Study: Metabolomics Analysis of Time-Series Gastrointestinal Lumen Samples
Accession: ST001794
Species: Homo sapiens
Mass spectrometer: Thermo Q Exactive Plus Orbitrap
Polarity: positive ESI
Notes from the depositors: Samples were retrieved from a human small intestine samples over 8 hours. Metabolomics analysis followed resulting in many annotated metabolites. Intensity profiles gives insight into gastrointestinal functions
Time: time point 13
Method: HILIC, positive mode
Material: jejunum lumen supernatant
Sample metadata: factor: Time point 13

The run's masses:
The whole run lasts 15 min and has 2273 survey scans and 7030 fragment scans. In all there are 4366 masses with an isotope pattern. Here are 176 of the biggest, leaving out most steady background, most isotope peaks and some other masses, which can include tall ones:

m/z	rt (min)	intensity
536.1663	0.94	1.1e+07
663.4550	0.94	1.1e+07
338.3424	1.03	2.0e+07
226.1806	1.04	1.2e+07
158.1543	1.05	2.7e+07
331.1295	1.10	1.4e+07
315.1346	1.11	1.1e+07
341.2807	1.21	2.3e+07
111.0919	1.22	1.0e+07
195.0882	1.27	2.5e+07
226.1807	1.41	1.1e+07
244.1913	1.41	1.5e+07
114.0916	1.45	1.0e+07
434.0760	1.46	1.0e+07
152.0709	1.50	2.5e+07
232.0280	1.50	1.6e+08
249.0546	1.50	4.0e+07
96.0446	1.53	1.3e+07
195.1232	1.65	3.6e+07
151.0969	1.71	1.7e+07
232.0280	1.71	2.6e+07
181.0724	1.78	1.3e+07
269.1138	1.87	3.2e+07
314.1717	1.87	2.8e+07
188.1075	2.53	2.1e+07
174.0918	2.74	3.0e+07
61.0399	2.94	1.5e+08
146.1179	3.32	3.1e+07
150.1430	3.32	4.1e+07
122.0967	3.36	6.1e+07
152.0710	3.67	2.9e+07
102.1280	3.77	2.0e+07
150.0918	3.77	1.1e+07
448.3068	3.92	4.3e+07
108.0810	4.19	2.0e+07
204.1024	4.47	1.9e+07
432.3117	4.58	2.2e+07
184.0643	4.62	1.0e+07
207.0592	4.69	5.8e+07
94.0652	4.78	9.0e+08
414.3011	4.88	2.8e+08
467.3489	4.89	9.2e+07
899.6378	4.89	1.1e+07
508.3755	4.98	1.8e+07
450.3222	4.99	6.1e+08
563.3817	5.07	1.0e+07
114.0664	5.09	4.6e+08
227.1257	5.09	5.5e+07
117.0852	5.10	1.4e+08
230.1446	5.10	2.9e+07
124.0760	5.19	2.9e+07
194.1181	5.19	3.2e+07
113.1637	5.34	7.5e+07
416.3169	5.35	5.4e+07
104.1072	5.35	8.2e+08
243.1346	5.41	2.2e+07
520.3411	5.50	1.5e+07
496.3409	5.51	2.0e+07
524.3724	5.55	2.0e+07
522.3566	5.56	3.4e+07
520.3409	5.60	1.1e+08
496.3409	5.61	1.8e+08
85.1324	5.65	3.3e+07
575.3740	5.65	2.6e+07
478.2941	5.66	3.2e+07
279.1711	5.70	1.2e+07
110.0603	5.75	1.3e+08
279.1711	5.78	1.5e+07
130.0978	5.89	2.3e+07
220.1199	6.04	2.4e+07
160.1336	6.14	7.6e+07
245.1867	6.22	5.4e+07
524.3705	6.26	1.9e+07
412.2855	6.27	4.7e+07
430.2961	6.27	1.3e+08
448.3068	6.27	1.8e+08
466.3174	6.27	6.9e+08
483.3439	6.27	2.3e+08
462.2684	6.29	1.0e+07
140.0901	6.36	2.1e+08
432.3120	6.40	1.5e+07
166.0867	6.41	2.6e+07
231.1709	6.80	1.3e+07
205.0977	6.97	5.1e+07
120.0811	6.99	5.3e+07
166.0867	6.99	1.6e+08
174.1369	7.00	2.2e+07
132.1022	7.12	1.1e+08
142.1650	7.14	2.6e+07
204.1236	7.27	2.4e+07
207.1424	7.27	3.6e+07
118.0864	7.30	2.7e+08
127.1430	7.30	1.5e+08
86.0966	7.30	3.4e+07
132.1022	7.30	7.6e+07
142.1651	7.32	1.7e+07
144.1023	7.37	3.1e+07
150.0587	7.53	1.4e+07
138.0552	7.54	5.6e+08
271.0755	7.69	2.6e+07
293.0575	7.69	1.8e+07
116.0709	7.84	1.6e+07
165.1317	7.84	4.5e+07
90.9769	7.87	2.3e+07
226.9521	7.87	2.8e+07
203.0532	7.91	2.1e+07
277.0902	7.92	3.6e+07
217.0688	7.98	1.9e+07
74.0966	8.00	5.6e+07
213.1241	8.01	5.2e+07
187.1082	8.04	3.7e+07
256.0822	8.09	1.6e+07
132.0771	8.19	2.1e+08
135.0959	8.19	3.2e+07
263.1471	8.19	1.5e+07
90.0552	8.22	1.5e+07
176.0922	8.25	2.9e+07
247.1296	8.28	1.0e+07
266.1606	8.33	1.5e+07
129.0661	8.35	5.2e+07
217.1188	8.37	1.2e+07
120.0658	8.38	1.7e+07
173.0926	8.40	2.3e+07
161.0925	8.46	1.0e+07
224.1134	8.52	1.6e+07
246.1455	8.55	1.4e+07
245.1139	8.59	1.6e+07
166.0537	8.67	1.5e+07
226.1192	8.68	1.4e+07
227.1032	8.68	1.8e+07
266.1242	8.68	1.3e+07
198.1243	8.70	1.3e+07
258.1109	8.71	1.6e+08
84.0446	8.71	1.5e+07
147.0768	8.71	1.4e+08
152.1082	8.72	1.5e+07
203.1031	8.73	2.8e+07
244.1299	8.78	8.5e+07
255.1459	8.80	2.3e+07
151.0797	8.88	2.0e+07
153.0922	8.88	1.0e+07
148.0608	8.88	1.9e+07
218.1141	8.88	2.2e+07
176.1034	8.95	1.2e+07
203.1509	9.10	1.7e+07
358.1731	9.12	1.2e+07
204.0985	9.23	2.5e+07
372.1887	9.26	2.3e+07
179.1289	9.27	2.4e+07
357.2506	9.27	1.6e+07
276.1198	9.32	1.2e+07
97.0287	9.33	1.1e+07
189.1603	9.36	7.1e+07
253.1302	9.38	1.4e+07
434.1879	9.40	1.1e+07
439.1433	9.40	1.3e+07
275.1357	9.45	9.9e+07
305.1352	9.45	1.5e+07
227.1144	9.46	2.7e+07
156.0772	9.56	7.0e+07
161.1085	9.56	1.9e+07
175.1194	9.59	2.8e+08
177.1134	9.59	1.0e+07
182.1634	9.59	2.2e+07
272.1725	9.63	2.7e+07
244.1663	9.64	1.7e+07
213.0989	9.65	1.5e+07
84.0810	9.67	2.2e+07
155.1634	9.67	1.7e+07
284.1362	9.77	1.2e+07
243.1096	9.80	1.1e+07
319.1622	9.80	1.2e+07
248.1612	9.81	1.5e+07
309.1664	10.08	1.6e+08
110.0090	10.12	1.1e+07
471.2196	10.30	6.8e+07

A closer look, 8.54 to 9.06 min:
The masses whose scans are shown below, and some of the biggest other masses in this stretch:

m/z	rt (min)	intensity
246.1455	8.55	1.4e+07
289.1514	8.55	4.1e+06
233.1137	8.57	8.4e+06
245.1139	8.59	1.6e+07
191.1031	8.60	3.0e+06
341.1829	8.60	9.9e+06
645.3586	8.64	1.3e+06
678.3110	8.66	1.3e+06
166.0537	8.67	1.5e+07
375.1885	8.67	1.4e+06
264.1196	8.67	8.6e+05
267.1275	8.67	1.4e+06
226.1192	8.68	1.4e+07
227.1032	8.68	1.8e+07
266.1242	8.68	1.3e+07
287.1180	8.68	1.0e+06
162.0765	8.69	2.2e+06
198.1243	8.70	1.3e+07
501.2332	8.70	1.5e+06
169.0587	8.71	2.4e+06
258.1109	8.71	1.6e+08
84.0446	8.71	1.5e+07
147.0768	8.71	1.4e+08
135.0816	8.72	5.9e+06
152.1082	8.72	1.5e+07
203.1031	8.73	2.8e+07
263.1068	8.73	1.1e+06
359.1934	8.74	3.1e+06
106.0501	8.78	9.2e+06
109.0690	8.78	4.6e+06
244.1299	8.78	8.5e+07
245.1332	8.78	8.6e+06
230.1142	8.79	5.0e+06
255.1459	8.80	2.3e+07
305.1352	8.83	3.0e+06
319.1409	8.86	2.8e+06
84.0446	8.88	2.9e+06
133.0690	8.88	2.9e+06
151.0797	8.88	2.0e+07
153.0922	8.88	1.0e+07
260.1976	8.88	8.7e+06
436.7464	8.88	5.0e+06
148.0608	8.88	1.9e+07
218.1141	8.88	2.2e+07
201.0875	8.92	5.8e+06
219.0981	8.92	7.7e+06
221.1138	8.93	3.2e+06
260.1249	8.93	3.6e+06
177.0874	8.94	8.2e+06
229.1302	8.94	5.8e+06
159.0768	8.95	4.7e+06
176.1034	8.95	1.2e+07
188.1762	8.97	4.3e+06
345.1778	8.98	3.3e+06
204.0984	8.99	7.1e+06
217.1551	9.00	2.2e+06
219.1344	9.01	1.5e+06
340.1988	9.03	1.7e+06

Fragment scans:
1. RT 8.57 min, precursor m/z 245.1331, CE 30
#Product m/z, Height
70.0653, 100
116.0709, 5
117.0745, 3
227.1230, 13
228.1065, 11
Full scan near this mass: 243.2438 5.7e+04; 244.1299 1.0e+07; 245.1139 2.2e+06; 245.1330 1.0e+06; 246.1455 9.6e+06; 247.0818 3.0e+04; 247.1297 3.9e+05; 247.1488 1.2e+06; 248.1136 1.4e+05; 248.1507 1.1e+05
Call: Likely formula C10H17N3O4 ([M+H]+, ion C10H18N3O4+). What was isolated is the M+1 isotope of that ion. (p = 0.93) The spectrum may be mixed.

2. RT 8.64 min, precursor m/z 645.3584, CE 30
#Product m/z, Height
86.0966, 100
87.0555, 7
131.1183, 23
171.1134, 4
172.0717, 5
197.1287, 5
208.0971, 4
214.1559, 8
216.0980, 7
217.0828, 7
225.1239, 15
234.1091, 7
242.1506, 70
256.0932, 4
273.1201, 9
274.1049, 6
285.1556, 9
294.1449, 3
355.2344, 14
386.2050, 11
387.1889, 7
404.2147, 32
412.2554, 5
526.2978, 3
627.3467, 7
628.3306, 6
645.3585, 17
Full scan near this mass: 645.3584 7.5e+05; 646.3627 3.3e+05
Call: Fragment formulas: 404.2147 C16H30N5O7+, 386.2050 C16H28N5O6+, 242.1506 C11H20N3O3+, 225.1239 C11H17N2O3+, 131.1183 C6H15N2O+, 86.0966 C5H12N+. Likely formula C27H48N8O10 ([M+H]+, ion C27H49N8O10+). (p = 1.00)

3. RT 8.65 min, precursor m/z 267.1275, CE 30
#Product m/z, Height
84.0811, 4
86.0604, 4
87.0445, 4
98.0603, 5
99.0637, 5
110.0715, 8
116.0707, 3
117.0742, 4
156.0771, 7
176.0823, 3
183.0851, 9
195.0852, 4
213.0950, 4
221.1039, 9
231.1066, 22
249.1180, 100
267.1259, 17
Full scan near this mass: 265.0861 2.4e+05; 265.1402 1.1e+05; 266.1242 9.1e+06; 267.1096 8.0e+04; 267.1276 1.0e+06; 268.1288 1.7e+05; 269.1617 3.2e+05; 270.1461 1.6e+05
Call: Ion formula C10H20NO7+; adduct and structure open. What was isolated is the M+1 isotope of that ion.

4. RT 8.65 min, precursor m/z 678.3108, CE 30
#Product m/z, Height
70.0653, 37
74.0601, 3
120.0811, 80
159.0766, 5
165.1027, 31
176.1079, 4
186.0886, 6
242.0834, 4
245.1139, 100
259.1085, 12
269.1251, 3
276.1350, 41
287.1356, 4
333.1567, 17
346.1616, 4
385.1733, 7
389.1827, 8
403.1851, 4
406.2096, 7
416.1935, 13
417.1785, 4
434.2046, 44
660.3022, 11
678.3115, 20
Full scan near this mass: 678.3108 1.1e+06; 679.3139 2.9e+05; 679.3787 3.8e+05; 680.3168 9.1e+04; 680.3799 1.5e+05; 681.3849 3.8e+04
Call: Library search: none. No formula scored well. Small ions: 165.1027 C9H13N2O+, 159.0766 C6H11N2O3+, 120.0811 C8H10N+, 70.0653 C4H8N+. Possible markers: 120.0811 (phenylalanine immonium), 70.0653 (proline immonium).

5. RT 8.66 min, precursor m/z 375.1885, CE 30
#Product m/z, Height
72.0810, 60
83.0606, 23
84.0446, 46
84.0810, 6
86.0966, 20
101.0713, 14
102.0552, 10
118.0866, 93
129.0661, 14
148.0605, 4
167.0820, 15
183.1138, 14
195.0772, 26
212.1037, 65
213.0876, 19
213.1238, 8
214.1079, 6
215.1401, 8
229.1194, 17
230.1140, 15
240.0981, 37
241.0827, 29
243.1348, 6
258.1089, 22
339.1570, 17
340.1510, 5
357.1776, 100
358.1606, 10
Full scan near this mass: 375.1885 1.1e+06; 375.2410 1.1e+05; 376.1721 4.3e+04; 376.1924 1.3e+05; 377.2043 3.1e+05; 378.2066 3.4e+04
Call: Fragments: 357.1776 C15H25N4O6+, 212.1037 C9H14N3O3+, 118.0866 C5H12NO2+. [M+H]+ of C15H26N4O7; a weak lead is Gln-Glu-Val, CC(C)C(NC(=O)C(CCC(=O)O)NC(=O)C(N)CCC(N)=O)C(=O)O or something close to it. (p = 0.51).
Chance of each structure for C15H26N4O7 [M+H]+: Gln-Glu-Val, CC(C)C(NC(=O)C(CCC(=O)O)NC(=O)C(N)CCC(N)=O)C(=O)O 35% | Glu-Gln-Val, CC(C)C(NC(=O)C(CCC(N)=O)NC(=O)C(N)CCC(=O)O)C(=O)O 9% | none of these 56%

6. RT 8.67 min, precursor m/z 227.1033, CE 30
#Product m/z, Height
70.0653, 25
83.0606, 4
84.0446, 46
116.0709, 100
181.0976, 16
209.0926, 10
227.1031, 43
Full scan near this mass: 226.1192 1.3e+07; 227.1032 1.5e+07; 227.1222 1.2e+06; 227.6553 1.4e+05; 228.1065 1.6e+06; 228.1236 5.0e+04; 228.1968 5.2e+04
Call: PyroGlu-Pro, C10H14N2O4, [M+H]+, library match (level 2). SMILES O=C1CCC(C(=O)N2CCCC2C(=O)O)N1 A positional isomer or stereoisomer could give the same spectrum.

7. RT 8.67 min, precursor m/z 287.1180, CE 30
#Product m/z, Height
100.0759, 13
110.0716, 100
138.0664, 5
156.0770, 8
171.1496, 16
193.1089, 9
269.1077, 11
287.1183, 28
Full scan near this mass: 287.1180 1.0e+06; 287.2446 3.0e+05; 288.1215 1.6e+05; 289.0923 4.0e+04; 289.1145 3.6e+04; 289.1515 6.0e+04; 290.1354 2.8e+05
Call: Likely formula C11H18N4O3S ([M+H]+, ion C11H19N4O3S+). (p = 0.94)

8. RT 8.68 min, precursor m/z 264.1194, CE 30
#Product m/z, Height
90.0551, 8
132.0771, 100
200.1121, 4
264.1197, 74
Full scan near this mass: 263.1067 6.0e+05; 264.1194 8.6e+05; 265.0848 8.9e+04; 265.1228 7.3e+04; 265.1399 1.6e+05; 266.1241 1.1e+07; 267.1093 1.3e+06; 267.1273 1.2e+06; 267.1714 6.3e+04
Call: Tentative composition C9H18N3O6+. (p = 0.77) Class: Carboxylic acids and derivatives.

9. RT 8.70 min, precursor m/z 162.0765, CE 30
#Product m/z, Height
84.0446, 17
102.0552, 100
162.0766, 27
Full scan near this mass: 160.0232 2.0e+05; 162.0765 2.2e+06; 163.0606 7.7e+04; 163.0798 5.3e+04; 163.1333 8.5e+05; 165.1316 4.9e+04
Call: Fragments: 102.0552 C4H8NO2+, 84.0446 C4H6NO+. Likely formula C6H11NO4 ([M+H]+, ion C6H12NO4+). (p = 0.83)

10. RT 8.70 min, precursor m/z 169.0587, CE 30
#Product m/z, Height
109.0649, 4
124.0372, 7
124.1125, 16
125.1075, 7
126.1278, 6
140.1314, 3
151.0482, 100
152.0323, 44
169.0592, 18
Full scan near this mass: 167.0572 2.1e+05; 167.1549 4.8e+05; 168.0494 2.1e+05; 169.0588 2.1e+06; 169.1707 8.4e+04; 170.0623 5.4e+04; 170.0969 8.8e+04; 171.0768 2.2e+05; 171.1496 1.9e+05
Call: Peaks explained: 152.0323 C5H7NNaO3+, 151.0482 C5H8N2NaO2+, 124.0372 C4H7NNaO2+. [M+Na]+ of C5H10N2O3, probably Glutamine, NC(=O)CCC(N)C(=O)O. (p = 0.86). Class: Carboxylic acids and derivatives.
Chance of each structure for C5H10N2O3 [M+Na]+: Glutamine, NC(=O)CCC(N)C(=O)O 86% | Isoglutamine, NC(=O)C(N)CCC(=O)O 3% | none of these 11%

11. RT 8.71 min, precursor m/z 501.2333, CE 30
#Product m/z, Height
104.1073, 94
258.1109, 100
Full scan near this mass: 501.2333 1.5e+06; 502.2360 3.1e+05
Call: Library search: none. Tentative formulas, best first: C23H34N4NaO7+, score 0.08. Small ions: 104.1073 C5H14NO+. Possible markers: 104.1073 (choline).

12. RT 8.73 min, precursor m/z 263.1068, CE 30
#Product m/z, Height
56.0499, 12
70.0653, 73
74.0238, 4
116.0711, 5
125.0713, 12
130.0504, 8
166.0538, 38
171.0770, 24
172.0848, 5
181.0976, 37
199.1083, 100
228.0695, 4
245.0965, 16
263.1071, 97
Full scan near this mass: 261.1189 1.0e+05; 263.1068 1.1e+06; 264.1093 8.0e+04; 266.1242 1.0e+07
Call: Likely formula C10H18N2O4S ([M+H]+, ion C10H19N2O4S+). (p = 0.91).
Chance of each structure for C10H18N2O4S [M+H]+: CS(=O)CCC(NC(=O)C1CCCN1)C(=O)O (in silico) 18% | none of these 82%

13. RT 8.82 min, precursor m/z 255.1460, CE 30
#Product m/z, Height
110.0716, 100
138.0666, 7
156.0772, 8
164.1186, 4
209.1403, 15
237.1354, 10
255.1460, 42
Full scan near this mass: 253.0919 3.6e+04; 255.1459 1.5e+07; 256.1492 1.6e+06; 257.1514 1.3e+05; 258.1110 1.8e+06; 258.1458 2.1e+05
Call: Level 3: C11H18N4O3 | [M+H]+ | histidyl-dl-valine or isomer | CC(C)C(NC(=O)C(N)Cc1c[nH]cn1)C(=O)O

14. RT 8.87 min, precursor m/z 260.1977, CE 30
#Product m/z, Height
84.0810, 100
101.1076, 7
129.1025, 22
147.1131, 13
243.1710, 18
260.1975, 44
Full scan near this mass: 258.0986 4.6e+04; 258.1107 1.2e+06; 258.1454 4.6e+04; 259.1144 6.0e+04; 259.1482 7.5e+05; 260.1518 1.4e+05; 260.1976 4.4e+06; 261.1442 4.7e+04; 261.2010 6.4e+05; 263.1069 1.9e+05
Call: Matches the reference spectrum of H-Lys-Leu-OH. Formula C12H25N3O3, ion [M+H]+, structure C(=O)(O)C(CC(C)C)NC(=O)C(N)CCCCN. Regioisomers cannot be ruled out by MS2.

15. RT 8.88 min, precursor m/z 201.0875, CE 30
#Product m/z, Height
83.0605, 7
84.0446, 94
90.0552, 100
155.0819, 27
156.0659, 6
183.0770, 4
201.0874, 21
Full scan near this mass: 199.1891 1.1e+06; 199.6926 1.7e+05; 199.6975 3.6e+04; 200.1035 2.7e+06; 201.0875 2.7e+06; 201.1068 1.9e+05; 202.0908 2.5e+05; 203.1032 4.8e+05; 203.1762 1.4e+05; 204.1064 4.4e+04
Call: Ion formula C8H13N2O4+; adduct and structure open. (p = 1.00)

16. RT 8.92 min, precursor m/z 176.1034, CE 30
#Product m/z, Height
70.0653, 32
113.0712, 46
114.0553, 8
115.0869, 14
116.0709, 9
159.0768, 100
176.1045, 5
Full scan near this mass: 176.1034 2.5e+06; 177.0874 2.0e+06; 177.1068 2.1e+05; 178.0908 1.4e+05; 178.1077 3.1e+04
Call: [M+H]+, C6H13N3O3, C(=O)(O)C(N)CCCNC(N)=O, Citrulline [level 2]

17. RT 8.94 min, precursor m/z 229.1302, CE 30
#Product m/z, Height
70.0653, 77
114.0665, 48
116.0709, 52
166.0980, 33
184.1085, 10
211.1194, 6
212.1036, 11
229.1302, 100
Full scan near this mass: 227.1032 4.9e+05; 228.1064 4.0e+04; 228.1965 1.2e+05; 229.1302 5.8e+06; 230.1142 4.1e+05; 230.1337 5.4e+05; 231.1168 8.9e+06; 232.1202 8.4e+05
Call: Peaks explained: 116.0709 C5H10NO2+, 114.0665 C4H8N3O+, 70.0653 C4H8N+. Neutral formula C9H16N4O3 ([M+H]+); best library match N(delta)-(5-Methyl-4-oxo-2-imidazolin-2-yl)ornithine, SMILES CC1N=C(NCCCC(N)C(=O)O)NC1=O. The spectrum does not separate it from Cc1[nH]c(NCCCC(N)C(=O)O)nc1O.

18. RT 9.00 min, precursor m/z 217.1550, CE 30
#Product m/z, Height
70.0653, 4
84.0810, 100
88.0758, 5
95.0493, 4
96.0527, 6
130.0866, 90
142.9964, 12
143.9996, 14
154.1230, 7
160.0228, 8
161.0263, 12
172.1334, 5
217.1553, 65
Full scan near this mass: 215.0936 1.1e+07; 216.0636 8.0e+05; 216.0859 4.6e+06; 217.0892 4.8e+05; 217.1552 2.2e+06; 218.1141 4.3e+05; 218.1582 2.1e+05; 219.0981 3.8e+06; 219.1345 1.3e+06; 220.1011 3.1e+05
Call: Likely formula C10H20N2O3 ([M+H]+, ion C10H21N2O3+). (p = 0.97).
Chance of each structure for C10H20N2O3 [M+H]+: 2-amino-6-morpholin-4-ylhexanoic acid, NC(CCCCN1CCOCC1)C(=O)O 6% | NC(CCCCNCCCC=O)C(=O)O (in silico) 4% | none of these 90%

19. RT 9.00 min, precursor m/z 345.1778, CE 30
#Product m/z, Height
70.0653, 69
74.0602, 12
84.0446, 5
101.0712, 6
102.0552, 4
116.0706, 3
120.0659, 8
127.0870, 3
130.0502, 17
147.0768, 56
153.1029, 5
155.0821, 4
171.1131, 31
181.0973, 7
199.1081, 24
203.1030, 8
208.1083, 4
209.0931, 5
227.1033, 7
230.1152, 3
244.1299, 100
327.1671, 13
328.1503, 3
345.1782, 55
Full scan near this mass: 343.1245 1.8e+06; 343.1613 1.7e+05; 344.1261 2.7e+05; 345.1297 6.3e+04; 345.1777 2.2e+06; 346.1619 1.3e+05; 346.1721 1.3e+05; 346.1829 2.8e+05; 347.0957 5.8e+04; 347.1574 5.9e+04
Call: Fragment formulas: 244.1299 C10H18N3O4+, 147.0768 C5H11N2O3+, 70.0653 C4H8N+. [M+H]+ of C14H24N4O6; a weak lead is Thr-Pro-Gln, CC(O)C(N)C(=O)N1CCCC1C(=O)NC(CCC(N)=O)C(=O)O or something close to it. (p = 0.50). Class: Polypeptides.
Chance of each structure for C14H24N4O6 [M+H]+: Thr-Pro-Gln, CC(O)C(N)C(=O)N1CCCC1C(=O)NC(CCC(N)=O)C(=O)O 25% | none of these 75%

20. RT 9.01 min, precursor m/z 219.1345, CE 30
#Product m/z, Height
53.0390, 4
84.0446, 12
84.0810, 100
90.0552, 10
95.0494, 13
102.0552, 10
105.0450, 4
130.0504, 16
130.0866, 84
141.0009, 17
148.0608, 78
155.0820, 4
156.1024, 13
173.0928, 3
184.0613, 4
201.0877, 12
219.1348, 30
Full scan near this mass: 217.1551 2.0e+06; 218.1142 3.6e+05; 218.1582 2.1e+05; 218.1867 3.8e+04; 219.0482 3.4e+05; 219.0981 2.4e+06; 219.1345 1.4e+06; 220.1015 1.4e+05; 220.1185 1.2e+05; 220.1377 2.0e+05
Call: Likely formula C9H18N2O4 ([M+H]+, ion C9H19N2O4+). (p = 0.93)

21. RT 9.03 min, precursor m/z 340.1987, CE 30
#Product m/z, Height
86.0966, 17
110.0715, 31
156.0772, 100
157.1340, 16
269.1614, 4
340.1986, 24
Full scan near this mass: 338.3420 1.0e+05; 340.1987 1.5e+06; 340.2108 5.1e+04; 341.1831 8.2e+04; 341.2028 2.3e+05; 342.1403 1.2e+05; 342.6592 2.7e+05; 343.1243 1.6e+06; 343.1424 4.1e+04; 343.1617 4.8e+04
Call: Likely formula C15H25N5O4 ([M+H]+, ion C15H26N5O4+). (p = 0.98). Class: Polypeptides.
Chance of each structure for C15H25N5O4 [M+H]+: CCC(C)C(NC(=O)C(C)N)C(=O)NC(Cc1cnc[nH]1)C(=O)O 46% | CC(C)CC(NC(=O)C(C)N)C(=O)NC(Cc1cnc[nH]1)C(=O)O 5% | none of these 49%

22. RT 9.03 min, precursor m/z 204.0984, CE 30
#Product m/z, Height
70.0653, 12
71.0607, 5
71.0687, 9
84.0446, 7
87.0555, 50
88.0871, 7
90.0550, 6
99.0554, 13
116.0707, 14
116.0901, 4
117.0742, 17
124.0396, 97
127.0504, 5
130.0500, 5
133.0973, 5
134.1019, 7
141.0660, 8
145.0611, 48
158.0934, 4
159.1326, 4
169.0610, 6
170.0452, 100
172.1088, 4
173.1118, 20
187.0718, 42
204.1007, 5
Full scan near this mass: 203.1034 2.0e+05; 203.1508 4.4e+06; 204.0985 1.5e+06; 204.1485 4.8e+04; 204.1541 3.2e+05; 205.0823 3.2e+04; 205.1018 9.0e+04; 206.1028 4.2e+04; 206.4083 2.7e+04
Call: Ion formula C7H14N3O4+; adduct and structure open. (p = 1.00)

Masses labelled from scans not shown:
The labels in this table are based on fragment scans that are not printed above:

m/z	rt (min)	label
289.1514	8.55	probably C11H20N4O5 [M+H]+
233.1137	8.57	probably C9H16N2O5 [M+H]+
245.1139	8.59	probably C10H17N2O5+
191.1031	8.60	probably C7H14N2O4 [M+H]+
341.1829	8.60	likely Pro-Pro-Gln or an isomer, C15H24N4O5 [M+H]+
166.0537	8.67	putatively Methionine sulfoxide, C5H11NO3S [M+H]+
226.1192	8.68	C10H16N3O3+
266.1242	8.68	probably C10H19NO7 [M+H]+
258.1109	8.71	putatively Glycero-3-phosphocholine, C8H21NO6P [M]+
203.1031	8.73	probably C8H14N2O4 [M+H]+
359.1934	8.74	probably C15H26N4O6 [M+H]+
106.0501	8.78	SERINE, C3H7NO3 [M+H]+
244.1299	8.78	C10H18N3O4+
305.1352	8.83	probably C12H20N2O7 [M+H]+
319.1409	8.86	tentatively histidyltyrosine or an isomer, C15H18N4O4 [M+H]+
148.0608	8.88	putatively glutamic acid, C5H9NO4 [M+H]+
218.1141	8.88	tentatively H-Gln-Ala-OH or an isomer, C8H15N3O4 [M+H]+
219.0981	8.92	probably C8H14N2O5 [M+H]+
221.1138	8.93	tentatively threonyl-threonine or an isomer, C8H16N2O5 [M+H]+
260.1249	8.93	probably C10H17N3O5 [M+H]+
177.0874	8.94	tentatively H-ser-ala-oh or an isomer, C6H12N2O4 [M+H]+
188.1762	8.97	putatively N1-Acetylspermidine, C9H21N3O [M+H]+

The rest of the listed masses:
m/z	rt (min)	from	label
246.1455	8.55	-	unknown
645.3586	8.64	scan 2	probably C27H48N8O10 [M+H]+
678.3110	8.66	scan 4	unknown
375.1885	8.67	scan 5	tentatively Gln-Glu-Val or an isomer, C15H26N4O7 [M+H]+
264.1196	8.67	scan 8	tentatively C9H18N3O6+
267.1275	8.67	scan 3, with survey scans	probably an isotope peak of 266.1242
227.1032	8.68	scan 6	putatively PyroGlu-Pro, C10H14N2O4 [M+H]+
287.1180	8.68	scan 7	probably C11H18N4O3S [M+H]+
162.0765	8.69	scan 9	probably C6H11NO4 [M+H]+
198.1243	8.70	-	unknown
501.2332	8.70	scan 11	unknown
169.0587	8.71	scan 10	likely Glutamine, C5H10N2O3 [M+Na]+
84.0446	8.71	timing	probably an in-source fragment of the molecule that gives 227.1032 (putatively PyroGlu-Pro)
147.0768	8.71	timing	probably [M+H]+ of the molecule that gives 169.0587 (likely Glutamine)
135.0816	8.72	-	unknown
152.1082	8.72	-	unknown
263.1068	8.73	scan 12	probably C10H18N2O4S [M+H]+
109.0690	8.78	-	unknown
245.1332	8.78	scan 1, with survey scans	probably an isotope peak of 244.1299
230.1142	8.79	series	probably an ethoxylated polymer, in a series with steps of C2H4O
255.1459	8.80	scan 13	tentatively histidyl-dl-valine or an isomer, C11H18N4O3 [M+H]+
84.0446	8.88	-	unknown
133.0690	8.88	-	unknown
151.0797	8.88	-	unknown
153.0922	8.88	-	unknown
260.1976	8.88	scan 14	putatively H-Lys-Leu-OH or an isomer, C12H25N3O3 [M+H]+
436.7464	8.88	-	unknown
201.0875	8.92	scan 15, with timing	probably [M+H-H2O]+ of the molecule that gives 219.0981 (C8H14N2O5)
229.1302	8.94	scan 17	putatively N(delta)-(5-Methyl-4-oxo-2-imidazolin-2-yl)ornithine or an isomer, C9H16N4O3 [M+H]+
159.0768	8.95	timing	probably [M+H-NH3]+ of the molecule that gives 176.1034 (putatively Citrulline)
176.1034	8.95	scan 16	putatively Citrulline, C6H13N3O3 [M+H]+
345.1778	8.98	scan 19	tentatively Thr-Pro-Gln or an isomer, C14H24N4O6 [M+H]+
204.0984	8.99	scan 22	C7H14N3O4+
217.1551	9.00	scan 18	probably C10H20N2O3 [M+H]+
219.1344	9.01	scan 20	probably C9H18N2O4 [M+H]+
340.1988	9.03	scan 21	probably C15H25N5O4 [M+H]+

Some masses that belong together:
- At 8.68 min, 2 masses probably come from one molecule, putatively PyroGlu-Pro (C10H14N2O4): 227.1032 [M+H]+ and 84.0446 fragment.
- At 8.71 min, 2 masses probably come from one molecule, likely Glutamine (C5H10N2O3): 169.0587 [M+Na]+ and 147.0768 [M+H]+.
- At 8.92 min, 2 masses probably come from one molecule, C8H14N2O5: 219.0981 [M+H]+ and 201.0875 [M+H-H2O]+.
- At 8.95 min, 2 masses probably come from one molecule, putatively Citrulline (C6H13N3O3): 176.1034 [M+H]+ and 159.0768 [M+H-NH3]+.